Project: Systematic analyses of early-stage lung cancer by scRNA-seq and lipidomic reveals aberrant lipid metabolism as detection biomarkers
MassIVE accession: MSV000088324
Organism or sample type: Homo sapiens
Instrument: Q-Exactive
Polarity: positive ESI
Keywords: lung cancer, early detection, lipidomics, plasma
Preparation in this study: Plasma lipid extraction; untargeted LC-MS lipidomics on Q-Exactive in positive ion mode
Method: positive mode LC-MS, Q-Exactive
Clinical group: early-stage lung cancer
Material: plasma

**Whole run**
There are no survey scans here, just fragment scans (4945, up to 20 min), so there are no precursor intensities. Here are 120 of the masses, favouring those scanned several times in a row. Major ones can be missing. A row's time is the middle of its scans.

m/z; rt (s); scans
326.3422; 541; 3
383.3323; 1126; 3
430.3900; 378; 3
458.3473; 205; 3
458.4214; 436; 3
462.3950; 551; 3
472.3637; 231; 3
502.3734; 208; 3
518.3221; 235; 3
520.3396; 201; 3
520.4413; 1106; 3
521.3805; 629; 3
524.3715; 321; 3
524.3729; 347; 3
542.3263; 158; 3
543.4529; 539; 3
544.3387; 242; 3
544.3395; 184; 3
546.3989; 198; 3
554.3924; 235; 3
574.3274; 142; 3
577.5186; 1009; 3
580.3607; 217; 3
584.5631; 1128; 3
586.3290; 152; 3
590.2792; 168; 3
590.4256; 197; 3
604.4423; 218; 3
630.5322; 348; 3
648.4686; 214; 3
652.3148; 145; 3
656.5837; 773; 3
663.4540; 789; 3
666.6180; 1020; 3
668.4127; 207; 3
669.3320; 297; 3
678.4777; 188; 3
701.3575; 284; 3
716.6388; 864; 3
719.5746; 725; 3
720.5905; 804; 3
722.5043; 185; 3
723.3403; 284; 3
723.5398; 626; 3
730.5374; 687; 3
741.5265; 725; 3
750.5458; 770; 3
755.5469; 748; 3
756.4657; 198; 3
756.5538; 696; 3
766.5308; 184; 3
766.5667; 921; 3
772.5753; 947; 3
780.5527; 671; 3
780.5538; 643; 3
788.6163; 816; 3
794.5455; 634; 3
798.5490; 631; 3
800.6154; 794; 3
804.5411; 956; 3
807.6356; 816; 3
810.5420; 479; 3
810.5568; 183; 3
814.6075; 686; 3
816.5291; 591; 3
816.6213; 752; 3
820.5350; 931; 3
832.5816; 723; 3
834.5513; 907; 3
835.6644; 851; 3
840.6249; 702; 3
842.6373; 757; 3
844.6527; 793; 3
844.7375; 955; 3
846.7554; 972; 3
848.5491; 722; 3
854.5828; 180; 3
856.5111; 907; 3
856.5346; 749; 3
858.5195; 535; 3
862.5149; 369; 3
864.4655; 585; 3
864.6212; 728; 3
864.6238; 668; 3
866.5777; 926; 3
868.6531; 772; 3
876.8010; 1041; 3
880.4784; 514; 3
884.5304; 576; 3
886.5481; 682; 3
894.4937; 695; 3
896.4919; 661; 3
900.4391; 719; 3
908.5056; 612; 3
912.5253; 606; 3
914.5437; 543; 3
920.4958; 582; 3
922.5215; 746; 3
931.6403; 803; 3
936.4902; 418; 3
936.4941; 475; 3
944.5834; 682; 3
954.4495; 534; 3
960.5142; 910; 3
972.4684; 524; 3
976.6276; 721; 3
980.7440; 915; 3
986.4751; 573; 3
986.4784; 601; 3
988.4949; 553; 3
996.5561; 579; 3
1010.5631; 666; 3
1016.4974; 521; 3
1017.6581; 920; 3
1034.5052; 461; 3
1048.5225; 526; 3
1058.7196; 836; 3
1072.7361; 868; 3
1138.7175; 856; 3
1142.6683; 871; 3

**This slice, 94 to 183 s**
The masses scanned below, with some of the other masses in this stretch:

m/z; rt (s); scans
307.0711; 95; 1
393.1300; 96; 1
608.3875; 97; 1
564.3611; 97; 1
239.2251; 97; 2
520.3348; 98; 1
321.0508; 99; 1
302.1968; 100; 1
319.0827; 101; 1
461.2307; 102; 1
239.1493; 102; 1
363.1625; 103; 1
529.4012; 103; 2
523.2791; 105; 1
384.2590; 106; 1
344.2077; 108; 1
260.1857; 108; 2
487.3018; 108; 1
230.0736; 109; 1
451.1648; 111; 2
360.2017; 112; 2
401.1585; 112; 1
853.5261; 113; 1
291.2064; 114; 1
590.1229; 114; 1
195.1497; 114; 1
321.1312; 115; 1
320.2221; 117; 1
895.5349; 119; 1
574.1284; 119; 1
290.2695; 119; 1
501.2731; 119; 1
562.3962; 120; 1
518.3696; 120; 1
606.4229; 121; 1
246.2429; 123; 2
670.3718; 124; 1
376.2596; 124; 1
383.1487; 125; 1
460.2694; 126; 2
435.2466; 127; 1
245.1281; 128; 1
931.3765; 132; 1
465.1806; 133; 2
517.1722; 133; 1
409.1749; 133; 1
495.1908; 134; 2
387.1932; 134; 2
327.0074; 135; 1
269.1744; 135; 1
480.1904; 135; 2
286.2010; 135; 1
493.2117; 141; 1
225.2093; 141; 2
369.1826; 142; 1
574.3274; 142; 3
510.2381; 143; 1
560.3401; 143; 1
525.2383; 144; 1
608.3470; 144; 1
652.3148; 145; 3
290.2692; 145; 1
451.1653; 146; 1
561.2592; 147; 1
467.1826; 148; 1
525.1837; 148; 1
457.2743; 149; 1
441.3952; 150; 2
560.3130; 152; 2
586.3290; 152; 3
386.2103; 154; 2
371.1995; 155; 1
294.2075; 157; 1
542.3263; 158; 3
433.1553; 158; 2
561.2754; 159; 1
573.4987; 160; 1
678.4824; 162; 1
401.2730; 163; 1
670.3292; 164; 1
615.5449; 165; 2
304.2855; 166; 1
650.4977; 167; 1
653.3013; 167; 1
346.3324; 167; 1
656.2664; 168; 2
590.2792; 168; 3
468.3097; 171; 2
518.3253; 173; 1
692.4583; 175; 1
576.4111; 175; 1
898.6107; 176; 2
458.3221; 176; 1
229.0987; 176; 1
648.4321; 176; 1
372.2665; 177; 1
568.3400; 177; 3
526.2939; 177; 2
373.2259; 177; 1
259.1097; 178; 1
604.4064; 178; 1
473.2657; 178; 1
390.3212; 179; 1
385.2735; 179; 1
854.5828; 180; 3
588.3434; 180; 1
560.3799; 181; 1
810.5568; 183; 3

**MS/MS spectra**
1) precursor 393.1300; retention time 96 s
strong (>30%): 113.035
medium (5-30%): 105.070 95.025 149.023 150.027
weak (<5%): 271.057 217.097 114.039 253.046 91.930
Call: C18H21N2O8+; most likely C18H20N2O8 as [M+H]+. No structure assigned. Estimated probability 0.95.
Annotated peaks:
- 95.025: C4H3N2O+
- 105.070: C8H9+
- 113.035: C4H5N2O2+
- 149.023: C8H5O3+
Ranked candidates for C18H20N2O8 [M+H]+:
- CC(c1ccccc1)n1cncc1C(=O)OC1OC(C(=O)O)C(O)C(O)C1O (in silico), p=14%
- other, p=86%

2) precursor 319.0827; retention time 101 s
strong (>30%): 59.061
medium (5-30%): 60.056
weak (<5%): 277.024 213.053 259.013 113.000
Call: Small ions: 59.061 C2H7N2+. Ranked ion formulas (unconfirmed): C17H11N4O3+ 0.34.

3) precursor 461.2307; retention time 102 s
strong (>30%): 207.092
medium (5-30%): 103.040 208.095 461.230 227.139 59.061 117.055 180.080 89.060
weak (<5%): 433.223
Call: C25H29N6O3+; most likely C25H28N6O3 as [M+H]+. No structure assigned. Estimated probability 0.92.
Annotated peaks:
- 59.061: C2H7N2+
- 103.040: C4H7O3+
- 117.055: C5H9O3+
- 180.080: C13H10N+
- 207.092: C14H11N2+
- 227.139: C11H19N2O3+
- 461.230: C25H29N6O3+ (precursor)
Ranked candidates for C25H28N6O3 [M+H]+:
- CC(O)CCC1=NC2(CCC(O)C2)C(=O)N1Cc1ccc(-c2ccccc2-c2nn[nH]n2)cc1, p=22%
- other, p=78%

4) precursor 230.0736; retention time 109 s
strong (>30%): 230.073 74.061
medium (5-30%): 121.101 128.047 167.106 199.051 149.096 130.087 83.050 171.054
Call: Small ions: 74.061 C3H8NO+.

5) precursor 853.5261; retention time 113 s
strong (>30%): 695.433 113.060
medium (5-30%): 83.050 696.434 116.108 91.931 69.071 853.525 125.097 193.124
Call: Small ions: 69.071 C5H9+.

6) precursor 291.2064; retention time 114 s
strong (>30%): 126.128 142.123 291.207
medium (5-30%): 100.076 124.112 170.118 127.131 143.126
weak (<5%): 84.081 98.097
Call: C17H27N2O2+; most likely C17H26N2O2 as [M+H]+. No structure assigned. Estimated probability 0.93.
Annotated peaks:
- 100.076: C5H10NO+
- 124.112: C8H14N+
- 126.128: C8H16N+
- 142.123: C8H16NO+
- 170.118: C9H16NO2+
- 291.207: C17H27N2O2+ (precursor)

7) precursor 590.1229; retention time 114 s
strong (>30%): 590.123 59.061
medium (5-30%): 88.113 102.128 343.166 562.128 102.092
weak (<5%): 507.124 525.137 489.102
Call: Neutral losses: CO to 562.128. Small ions: 102.128 C6H16N+, 88.113 C5H14N+, 59.061 C2H7N2+.

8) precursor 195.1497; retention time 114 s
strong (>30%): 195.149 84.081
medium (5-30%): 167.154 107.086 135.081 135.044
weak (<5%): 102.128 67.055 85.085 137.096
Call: Composition C11H19N2O+; not identified further. Estimated probability 0.99.
Annotated peaks:
- 67.055: C5H7+
- 84.081: C5H10N+
- 102.128: C6H16N+ (C5H3NO lost)
- 107.086: C8H11+ (C3H8N2O lost)
- 135.081: C9H11O+ (C2H8N2 lost)
- 167.154: C10H19N2+ (CO lost)
- 195.149: C11H19N2O+ (precursor)

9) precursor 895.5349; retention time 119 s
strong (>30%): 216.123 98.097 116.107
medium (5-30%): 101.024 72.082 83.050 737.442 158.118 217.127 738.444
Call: Small ions: 101.024 C4H5O3+, 98.097 C6H12N+, 72.082 C4H10N+.

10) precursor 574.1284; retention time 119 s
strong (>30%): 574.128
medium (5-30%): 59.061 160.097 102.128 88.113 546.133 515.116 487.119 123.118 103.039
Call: Neutral losses: CO to 546.133. Small ions: 123.118 C9H15+, 103.039 C4H7O3+, 102.128 C6H16N+, 88.113 C5H14N+, 59.061 C2H7N2+.

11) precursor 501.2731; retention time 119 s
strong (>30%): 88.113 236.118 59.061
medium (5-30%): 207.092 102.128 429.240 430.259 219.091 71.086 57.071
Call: C27H33N8O2+; most likely C27H32N8O2 as [M+H]+. No structure assigned. Estimated probability 0.91.
Annotated peaks:
- 57.071: C4H9+
- 59.061: C2H7N2+
- 71.086: C5H11+
- 88.113: C5H14N+
- 102.128: C6H16N+
- 207.092: C14H11N2+
- 219.091: C15H11N2+
- 236.118: C15H14N3+
- 429.240: C25H29N6O+ (C2H4N2O lost)
- 430.259: C26H32N5O+ (CHN3O lost)

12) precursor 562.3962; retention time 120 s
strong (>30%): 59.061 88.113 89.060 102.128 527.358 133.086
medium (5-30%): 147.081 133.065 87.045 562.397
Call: Neutral losses: H2O + NH3 to 527.358. Small ions: 102.128 C6H16N+, 89.060 C4H9O2+, 88.113 C5H14N+, 87.045 C4H7O2+, 59.061 C2H7N2+.

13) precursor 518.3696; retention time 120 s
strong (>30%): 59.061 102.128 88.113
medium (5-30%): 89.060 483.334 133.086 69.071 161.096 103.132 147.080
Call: Neutral losses: H2O + NH3 to 483.334. Small ions: 102.128 C6H16N+, 89.060 C4H9O2+, 88.113 C5H14N+, 69.071 C5H9+, 59.061 C2H7N2+.

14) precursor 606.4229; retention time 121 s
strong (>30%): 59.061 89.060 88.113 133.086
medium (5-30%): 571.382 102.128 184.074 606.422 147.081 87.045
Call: Small ions: 102.128 C6H16N+, 89.060 C4H9O2+, 88.113 C5H14N+, 87.045 C4H7O2+, 59.061 C2H7N2+.

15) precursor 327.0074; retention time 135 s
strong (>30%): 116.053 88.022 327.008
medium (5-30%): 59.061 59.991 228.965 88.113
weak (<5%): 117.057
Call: Small ions: 88.113 C5H14N+, 59.061 C2H7N2+.

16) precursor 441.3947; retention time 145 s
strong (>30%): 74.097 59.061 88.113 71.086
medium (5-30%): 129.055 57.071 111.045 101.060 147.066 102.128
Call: Composition C27H53O4+; not identified further. This scan alone may not settle the call. Some main peaks are unassigned, so the spectrum may be mixed.

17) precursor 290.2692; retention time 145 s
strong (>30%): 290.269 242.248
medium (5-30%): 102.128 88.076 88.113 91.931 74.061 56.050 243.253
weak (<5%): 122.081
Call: C16H36NO3+; most likely C16H36NO3 as [M]+. No structure assigned. Estimated probability 0.72.
Annotated peaks:
- 56.050: C3H6N+
- 74.061: C3H8NO+
- 88.076: C4H10NO+
- 88.113: C5H14N+
- 102.128: C6H16N+
- 122.081: C4H12NO3+
- 242.248: C15H32NO+ (CH4O2 lost)
- 290.269: C16H36NO3+ (precursor)
Ranked candidates for C16H36NO3 [M]+:
- dodecyl-hydroxy-bis(2-hydroxyethyl)azanium, CCCCCCCCCCCC[N+](O)(CCO)CCO, p=47%
- CCCCCCCCCCCC[N+](CO)(CO)CCO (in silico), p=6%
- other, p=47%

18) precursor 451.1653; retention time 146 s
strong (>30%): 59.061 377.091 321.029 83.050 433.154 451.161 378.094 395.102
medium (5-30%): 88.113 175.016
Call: Neutral losses: H2O to 433.154, C4H8 to 395.102. Ranked ion formulas (unconfirmed): C28H23N2O4+ 0.76; C21H28N2O7P+ 0.14. Top candidate: [M+H]+ of C28H22N2O4. Assuming C28H23N2O4+: fragment formulas: 433.154 C28H21N2O3+, 395.102 C24H15N2O4+, 377.091 C24H13N2O3+, 83.050 C5H7O+, 59.061 C2H7N2+.

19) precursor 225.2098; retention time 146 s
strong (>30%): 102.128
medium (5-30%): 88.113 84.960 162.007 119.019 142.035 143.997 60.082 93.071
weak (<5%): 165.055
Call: Small ions: 102.128 C6H16N+, 88.113 C5H14N+, 60.082 C3H10N+.

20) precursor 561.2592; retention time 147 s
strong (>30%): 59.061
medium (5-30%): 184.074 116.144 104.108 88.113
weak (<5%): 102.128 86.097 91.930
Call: Small ions: 116.144 C7H18N+, 104.108 C5H14NO+, 88.113 C5H14N+, 59.061 C2H7N2+.

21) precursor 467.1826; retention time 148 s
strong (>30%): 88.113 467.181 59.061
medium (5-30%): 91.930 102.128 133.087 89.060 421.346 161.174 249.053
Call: Small ions: 102.128 C6H16N+, 89.060 C4H9O2+, 88.113 C5H14N+, 59.061 C2H7N2+.

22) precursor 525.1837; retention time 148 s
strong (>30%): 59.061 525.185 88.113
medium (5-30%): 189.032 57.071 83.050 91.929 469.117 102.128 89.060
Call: Small ions: 102.128 C6H16N+, 89.060 C4H9O2+, 88.113 C5H14N+, 59.061 C2H7N2+, 57.071 C4H9+.

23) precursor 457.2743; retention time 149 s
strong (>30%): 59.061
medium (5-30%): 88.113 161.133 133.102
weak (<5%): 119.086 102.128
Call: Best ion formula, uncertain: C22H42NaO8+. This ion alone may not settle the call. Some main peaks are unassigned, so the spectrum may be mixed.

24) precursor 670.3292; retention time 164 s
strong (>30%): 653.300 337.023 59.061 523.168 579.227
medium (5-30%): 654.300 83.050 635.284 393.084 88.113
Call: Formula only (level 4): ion C35H41FN9O4+; adduct uncertain.
Annotated peaks:
- 59.061: C2H7N2+
- 83.050: C5H7O+
- 88.113: C5H14N+
- 653.300: C35H38FN8O4+ (NH3 lost)
- 654.300: C34H37FN9O4+ (CH4 lost)

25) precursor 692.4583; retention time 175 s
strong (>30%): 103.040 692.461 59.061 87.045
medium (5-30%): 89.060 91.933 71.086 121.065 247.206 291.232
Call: [M+NH4]+ of C35H62O12; a weak lead is CCCCCCCCCc1ccc(OCCOCCOCCOCCOCCOCCOCCOCCOCCOCC(=O)O)cc1 or something close to it. Estimated probability 0.52.
Annotated peaks:
- 71.086: C5H11+
- 87.045: C4H7O2+
- 89.060: C4H9O2+
- 103.040: C4H7O3+
- 121.065: C8H9O+
- 247.206: C17H27O+
- 291.232: C19H31O2+
- 692.461: C35H66NO12+ (precursor)
Ranked candidates for C35H62O12 [M+NH4]+:
- CCCCCCCCCc1ccc(OCCOCCOCCOCCOCCOCCOCCOCCOCCOCC(=O)O)cc1, p=42%
- CCC(C)CCC(CC)c1ccc(OCCOCCOCCOCCOCCOCCOCCOCCOCCOCC(=O)O)cc1, p=6%
- other, p=52%

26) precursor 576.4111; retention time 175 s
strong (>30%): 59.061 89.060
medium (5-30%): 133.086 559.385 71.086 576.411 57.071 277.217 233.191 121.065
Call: Composition C30H58NO9+; not identified further. Estimated probability 1.00.
Annotated peaks:
- 57.071: C4H9+
- 71.086: C5H11+
- 89.060: C4H9O2+
- 121.065: C8H9O+
- 133.086: C6H13O3+
- 233.191: C16H25O+
- 277.217: C18H29O2+
- 559.385: C30H55O9+ (NH3 lost)
- 576.411: C30H58NO9+ (precursor)

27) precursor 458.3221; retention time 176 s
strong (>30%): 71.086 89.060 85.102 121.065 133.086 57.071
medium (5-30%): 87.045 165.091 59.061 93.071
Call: Small ions: 93.071 C7H9+, 89.060 C4H9O2+, 87.045 C4H7O2+, 85.102 C6H13+, 71.086 C5H11+, 59.061 C2H7N2+, 57.071 C4H9+. Ranked ion formulas (unconfirmed): C23H44N3O6+ 0.11.

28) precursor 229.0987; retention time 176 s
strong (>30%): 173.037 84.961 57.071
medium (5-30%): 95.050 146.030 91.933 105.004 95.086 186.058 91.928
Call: Best ion formula, uncertain: C11H18O3P+. The call may need more than this one scan.

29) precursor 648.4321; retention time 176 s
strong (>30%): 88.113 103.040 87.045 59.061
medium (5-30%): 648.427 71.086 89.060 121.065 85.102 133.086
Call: Composition C33H62NO11+; not identified further. Estimated probability 0.97.
Annotated peaks:
- 71.086: C5H11+
- 85.102: C6H13+
- 87.045: C4H7O2+
- 89.060: C4H9O2+
- 103.040: C4H7O3+
- 121.065: C8H9O+
- 133.086: C6H13O3+
- 648.427: C33H62NO11+ (precursor)

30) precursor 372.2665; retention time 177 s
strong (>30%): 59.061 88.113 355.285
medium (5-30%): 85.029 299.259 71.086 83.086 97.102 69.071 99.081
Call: Small ions: 97.102 C7H13+, 88.113 C5H14N+, 85.029 C4H5O2+, 83.086 C6H11+, 71.086 C5H11+, 69.071 C5H9+, 59.061 C2H7N2+.

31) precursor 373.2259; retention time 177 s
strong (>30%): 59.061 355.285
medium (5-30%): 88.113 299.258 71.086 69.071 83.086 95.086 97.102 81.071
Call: Small ions: 97.102 C7H13+, 95.086 C7H11+, 88.113 C5H14N+, 83.086 C6H11+, 81.071 C6H9+, 71.086 C5H11+, 69.071 C5H9+, 59.061 C2H7N2+.

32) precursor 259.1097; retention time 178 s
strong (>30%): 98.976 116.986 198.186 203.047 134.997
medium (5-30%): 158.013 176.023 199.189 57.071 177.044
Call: Best ion formula, uncertain: C12H20O4P+. Some main peaks are unassigned, so the spectrum may be mixed.

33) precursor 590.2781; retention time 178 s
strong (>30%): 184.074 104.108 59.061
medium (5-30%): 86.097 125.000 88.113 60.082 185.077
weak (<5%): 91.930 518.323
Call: Small ions: 104.108 C5H14NO+, 88.113 C5H14N+, 86.097 C5H12N+, 60.082 C3H10N+, 59.061 C2H7N2+.

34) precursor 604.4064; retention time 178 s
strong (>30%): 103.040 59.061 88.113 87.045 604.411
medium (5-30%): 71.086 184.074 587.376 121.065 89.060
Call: Composition C31H58NO10+; not identified further. Estimated probability 0.98.
Annotated peaks:
- 71.086: C5H11+
- 87.045: C4H7O2+
- 89.060: C4H9O2+
- 103.040: C4H7O3+
- 121.065: C8H9O+
- 604.411: C31H58NO10+ (precursor)

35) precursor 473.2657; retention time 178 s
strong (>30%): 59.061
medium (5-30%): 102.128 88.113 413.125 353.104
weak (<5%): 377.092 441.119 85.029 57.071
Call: Composition C22H43NaO7P+; not identified further. This ion alone may not settle the call. Some main peaks are unassigned, so the spectrum may be mixed.

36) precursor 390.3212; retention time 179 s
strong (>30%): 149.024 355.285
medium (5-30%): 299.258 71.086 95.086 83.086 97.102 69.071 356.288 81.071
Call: C21H44NO5+; most likely C21H40O5 as [M+NH4]+. No structure assigned. Estimated probability 0.99.
Annotated peaks:
- 69.071: C5H9+
- 71.086: C5H11+
- 81.071: C6H9+
- 83.086: C6H11+
- 95.086: C7H11+
- 97.102: C7H13+
- 299.258: C18H35O3+ (C3H9NO2 lost)
- 355.285: C21H39O4+ (H2O + NH3 lost)

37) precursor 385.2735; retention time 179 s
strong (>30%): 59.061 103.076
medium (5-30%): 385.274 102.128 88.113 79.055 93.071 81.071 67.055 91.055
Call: Best ion formula, uncertain: C25H37O3+. The call may need more than this one scan.

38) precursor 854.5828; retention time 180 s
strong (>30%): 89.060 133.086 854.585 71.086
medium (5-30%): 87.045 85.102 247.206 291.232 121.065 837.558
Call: [M+NH4]+ of C43H80O15; a weak lead is CCCCCCCCCc1ccc(OCCOCCOCCOCCOCCOCCOCCOCCOCCOCCOCCOCCOCCOCCO)cc1 or something close to it. Estimated probability 0.52.
Annotated peaks:
- 71.086: C5H11+
- 85.102: C6H13+
- 87.045: C4H7O2+
- 89.060: C4H9O2+
- 121.065: C8H9O+
- 133.086: C6H13O3+
- 247.206: C17H27O+
- 291.232: C19H31O2+
- 837.558: C43H81O15+ (NH3 lost)
- 854.585: C43H84NO15+ (precursor)
Ranked candidates for C43H80O15 [M+NH4]+:
- CCCCCCCCCc1ccc(OCCOCCOCCOCCOCCOCCOCCOCCOCCOCCOCCOCCOCCOCCO)cc1, p=33%
- CCC(C)CCC(CC)c1ccc(OCCOCCOCCOCCOCCOCCOCCOCCOCCOCCOCCOCCOCCOCCO)cc1, p=6%
- CCCCCCC(C)(C)c1ccc(OCCOCCOCCOCCOCCOCCOCCOCCOCCOCCOCCOCCOCCOCCO)cc1, p=4%
- other, p=57%

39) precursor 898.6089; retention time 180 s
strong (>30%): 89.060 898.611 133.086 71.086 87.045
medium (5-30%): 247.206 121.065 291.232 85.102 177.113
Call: [M+NH4]+ of C45H84O16; a weak lead is CCCCCCCCCc1ccc(OCCOCCOCCOCCOCCOCCOCCOCCOCCOCCOCCOCCOCCOCCOCCO)cc1 or something close to it. Estimated probability 0.52.
Annotated peaks:
- 71.086: C5H11+
- 85.102: C6H13+
- 87.045: C4H7O2+
- 89.060: C4H9O2+
- 121.065: C8H9O+
- 133.086: C6H13O3+
- 177.113: C8H17O4+
- 247.206: C17H27O+
- 291.232: C19H31O2+
- 898.611: C45H88NO16+ (precursor)
Ranked candidates for C45H84O16 [M+NH4]+:
- CCCCCCCCCc1ccc(OCCOCCOCCOCCOCCOCCOCCOCCOCCOCCOCCOCCOCCOCCOCCO)cc1, p=39%
- CCC(C)CCC(CC)c1ccc(OCCOCCOCCOCCOCCOCCOCCOCCOCCOCCOCCOCCOCCOCCOCCO)cc1, p=4%
- other, p=57%

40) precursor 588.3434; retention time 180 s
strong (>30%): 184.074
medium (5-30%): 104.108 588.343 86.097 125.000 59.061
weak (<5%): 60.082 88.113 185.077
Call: Small ions: 104.108 C5H14NO+, 86.097 C5H12N+, 59.061 C2H7N2+.

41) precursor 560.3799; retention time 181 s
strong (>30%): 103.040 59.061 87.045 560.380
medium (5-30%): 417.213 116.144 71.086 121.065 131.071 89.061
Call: Composition C29H54NO9+; not identified further. Estimated probability 0.99.
Annotated peaks:
- 71.086: C5H11+
- 87.045: C4H7O2+
- 89.061: C4H9O2+
- 103.040: C4H7O3+
- 121.065: C8H9O+
- 131.071: C6H11O3+
- 417.213: C20H33O9+
- 560.380: C29H54NO9+ (precursor)

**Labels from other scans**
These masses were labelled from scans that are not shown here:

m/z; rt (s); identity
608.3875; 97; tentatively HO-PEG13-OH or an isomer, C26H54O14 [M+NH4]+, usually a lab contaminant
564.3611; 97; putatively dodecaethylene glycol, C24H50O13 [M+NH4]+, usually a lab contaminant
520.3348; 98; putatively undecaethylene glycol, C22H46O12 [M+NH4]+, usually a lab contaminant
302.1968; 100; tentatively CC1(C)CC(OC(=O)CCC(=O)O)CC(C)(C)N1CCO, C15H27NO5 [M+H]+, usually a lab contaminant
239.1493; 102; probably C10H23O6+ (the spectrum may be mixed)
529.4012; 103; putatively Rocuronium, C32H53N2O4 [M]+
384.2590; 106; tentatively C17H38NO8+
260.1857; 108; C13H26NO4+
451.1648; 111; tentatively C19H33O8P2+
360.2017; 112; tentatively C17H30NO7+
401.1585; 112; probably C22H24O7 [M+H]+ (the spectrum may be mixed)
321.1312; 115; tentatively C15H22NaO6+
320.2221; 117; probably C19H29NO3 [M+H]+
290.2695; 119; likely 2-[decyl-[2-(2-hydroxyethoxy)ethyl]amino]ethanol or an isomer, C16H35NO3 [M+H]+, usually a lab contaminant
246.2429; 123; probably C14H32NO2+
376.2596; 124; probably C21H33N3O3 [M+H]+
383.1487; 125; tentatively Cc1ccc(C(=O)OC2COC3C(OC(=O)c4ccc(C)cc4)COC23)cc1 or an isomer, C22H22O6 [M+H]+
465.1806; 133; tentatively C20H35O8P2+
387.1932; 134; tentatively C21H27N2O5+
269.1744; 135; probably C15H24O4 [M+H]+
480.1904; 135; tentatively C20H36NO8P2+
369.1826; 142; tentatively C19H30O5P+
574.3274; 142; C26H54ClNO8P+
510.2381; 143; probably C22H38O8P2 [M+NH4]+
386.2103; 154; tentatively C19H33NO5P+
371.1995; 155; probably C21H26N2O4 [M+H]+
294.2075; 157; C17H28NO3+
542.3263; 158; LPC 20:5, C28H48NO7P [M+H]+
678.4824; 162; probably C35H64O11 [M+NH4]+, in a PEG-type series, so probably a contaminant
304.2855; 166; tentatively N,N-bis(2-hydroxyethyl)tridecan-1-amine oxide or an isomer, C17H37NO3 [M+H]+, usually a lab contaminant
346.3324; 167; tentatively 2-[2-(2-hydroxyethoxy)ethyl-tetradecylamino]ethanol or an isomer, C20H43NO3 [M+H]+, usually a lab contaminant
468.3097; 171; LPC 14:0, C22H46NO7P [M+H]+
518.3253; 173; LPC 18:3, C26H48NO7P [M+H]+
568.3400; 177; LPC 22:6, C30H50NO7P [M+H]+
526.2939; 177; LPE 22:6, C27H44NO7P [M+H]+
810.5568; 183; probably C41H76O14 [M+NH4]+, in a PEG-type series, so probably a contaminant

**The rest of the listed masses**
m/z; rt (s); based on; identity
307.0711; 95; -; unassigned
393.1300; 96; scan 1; probably C18H20N2O8 [M+H]+
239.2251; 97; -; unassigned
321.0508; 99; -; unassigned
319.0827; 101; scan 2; unassigned
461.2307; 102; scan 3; probably C25H28N6O3 [M+H]+
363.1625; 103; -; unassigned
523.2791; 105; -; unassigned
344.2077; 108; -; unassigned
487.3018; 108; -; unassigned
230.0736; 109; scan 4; unassigned
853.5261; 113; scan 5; unassigned
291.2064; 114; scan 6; probably C17H26N2O2 [M+H]+
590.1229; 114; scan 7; unassigned
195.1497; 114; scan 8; C11H19N2O+
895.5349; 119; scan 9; unassigned
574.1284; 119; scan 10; unassigned
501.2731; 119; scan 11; probably C27H32N8O2 [M+H]+
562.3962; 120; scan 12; unassigned
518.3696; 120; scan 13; unassigned
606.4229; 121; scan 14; unassigned
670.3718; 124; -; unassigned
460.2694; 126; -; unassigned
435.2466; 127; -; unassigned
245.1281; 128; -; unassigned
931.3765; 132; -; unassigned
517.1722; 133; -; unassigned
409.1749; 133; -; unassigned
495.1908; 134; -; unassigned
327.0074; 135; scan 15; unassigned
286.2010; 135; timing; probably [M+NH4]+ of the molecule that gives 269.1744 (C15H24O4)
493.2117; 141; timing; probably [M+H]+ of the molecule that gives 510.2381 (C22H38O8P2)
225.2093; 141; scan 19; unassigned
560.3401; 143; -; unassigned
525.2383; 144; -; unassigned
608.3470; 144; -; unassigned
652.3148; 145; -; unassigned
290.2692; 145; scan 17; probably C16H36NO3 [M]+
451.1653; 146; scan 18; unassigned
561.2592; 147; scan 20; unassigned
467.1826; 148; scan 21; unassigned
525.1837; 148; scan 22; unassigned
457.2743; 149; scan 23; tentatively C22H42NaO8+ (the spectrum may be mixed)
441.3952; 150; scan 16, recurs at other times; probably C27H53O4+ (the spectrum may be mixed) (perhaps background, or a peak's tail)
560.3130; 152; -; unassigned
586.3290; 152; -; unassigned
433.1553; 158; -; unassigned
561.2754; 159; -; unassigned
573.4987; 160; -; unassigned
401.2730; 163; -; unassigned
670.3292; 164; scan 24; C35H41FN9O4+
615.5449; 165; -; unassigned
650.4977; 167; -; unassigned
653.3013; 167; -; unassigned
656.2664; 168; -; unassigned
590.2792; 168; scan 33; unassigned
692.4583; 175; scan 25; tentatively CCCCCCCCCc1ccc(OCCOCCOCCOCCOCCOCCOCCOCCOCCOCC(=O)O)cc1 or an isomer, C35H62O12 [M+NH4]+, usually a lab contaminant
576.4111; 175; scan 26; C30H58NO9+
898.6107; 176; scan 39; tentatively CCCCCCCCCc1ccc(OCCOCCOCCOCCOCCOCCOCCOCCOCCOCCOCCOCCOCCOCCOCCO)cc1 or an isomer, C45H84O16 [M+NH4]+, usually a lab contaminant
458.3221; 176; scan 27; unassigned
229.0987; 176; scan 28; tentatively C11H18O3P+
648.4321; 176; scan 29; C33H62NO11+
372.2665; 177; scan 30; unassigned
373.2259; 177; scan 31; unassigned
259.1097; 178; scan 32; tentatively C12H20O4P+ (the spectrum may be mixed)
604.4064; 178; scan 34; C31H58NO10+
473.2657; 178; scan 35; probably C22H43NaO7P+ (the spectrum may be mixed)
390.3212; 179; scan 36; probably C21H40O5 [M+NH4]+
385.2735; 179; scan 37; tentatively C25H37O3+
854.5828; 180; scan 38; tentatively CCCCCCCCCc1ccc(OCCOCCOCCOCCOCCOCCOCCOCCOCCOCCOCCOCCOCCOCCO)cc1 or an isomer, C43H80O15 [M+NH4]+, usually a lab contaminant
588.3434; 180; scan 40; unassigned
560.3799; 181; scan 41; C29H54NO9+

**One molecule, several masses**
- At 135 s, 2 masses probably come from one molecule, C15H24O4: 269.1744 [M+H]+ and 286.2010 [M+NH4]+.
- At 143 s, 2 masses probably come from one molecule, C22H38O8P2: 510.2381 [M+NH4]+ and 493.2117 [M+H]+.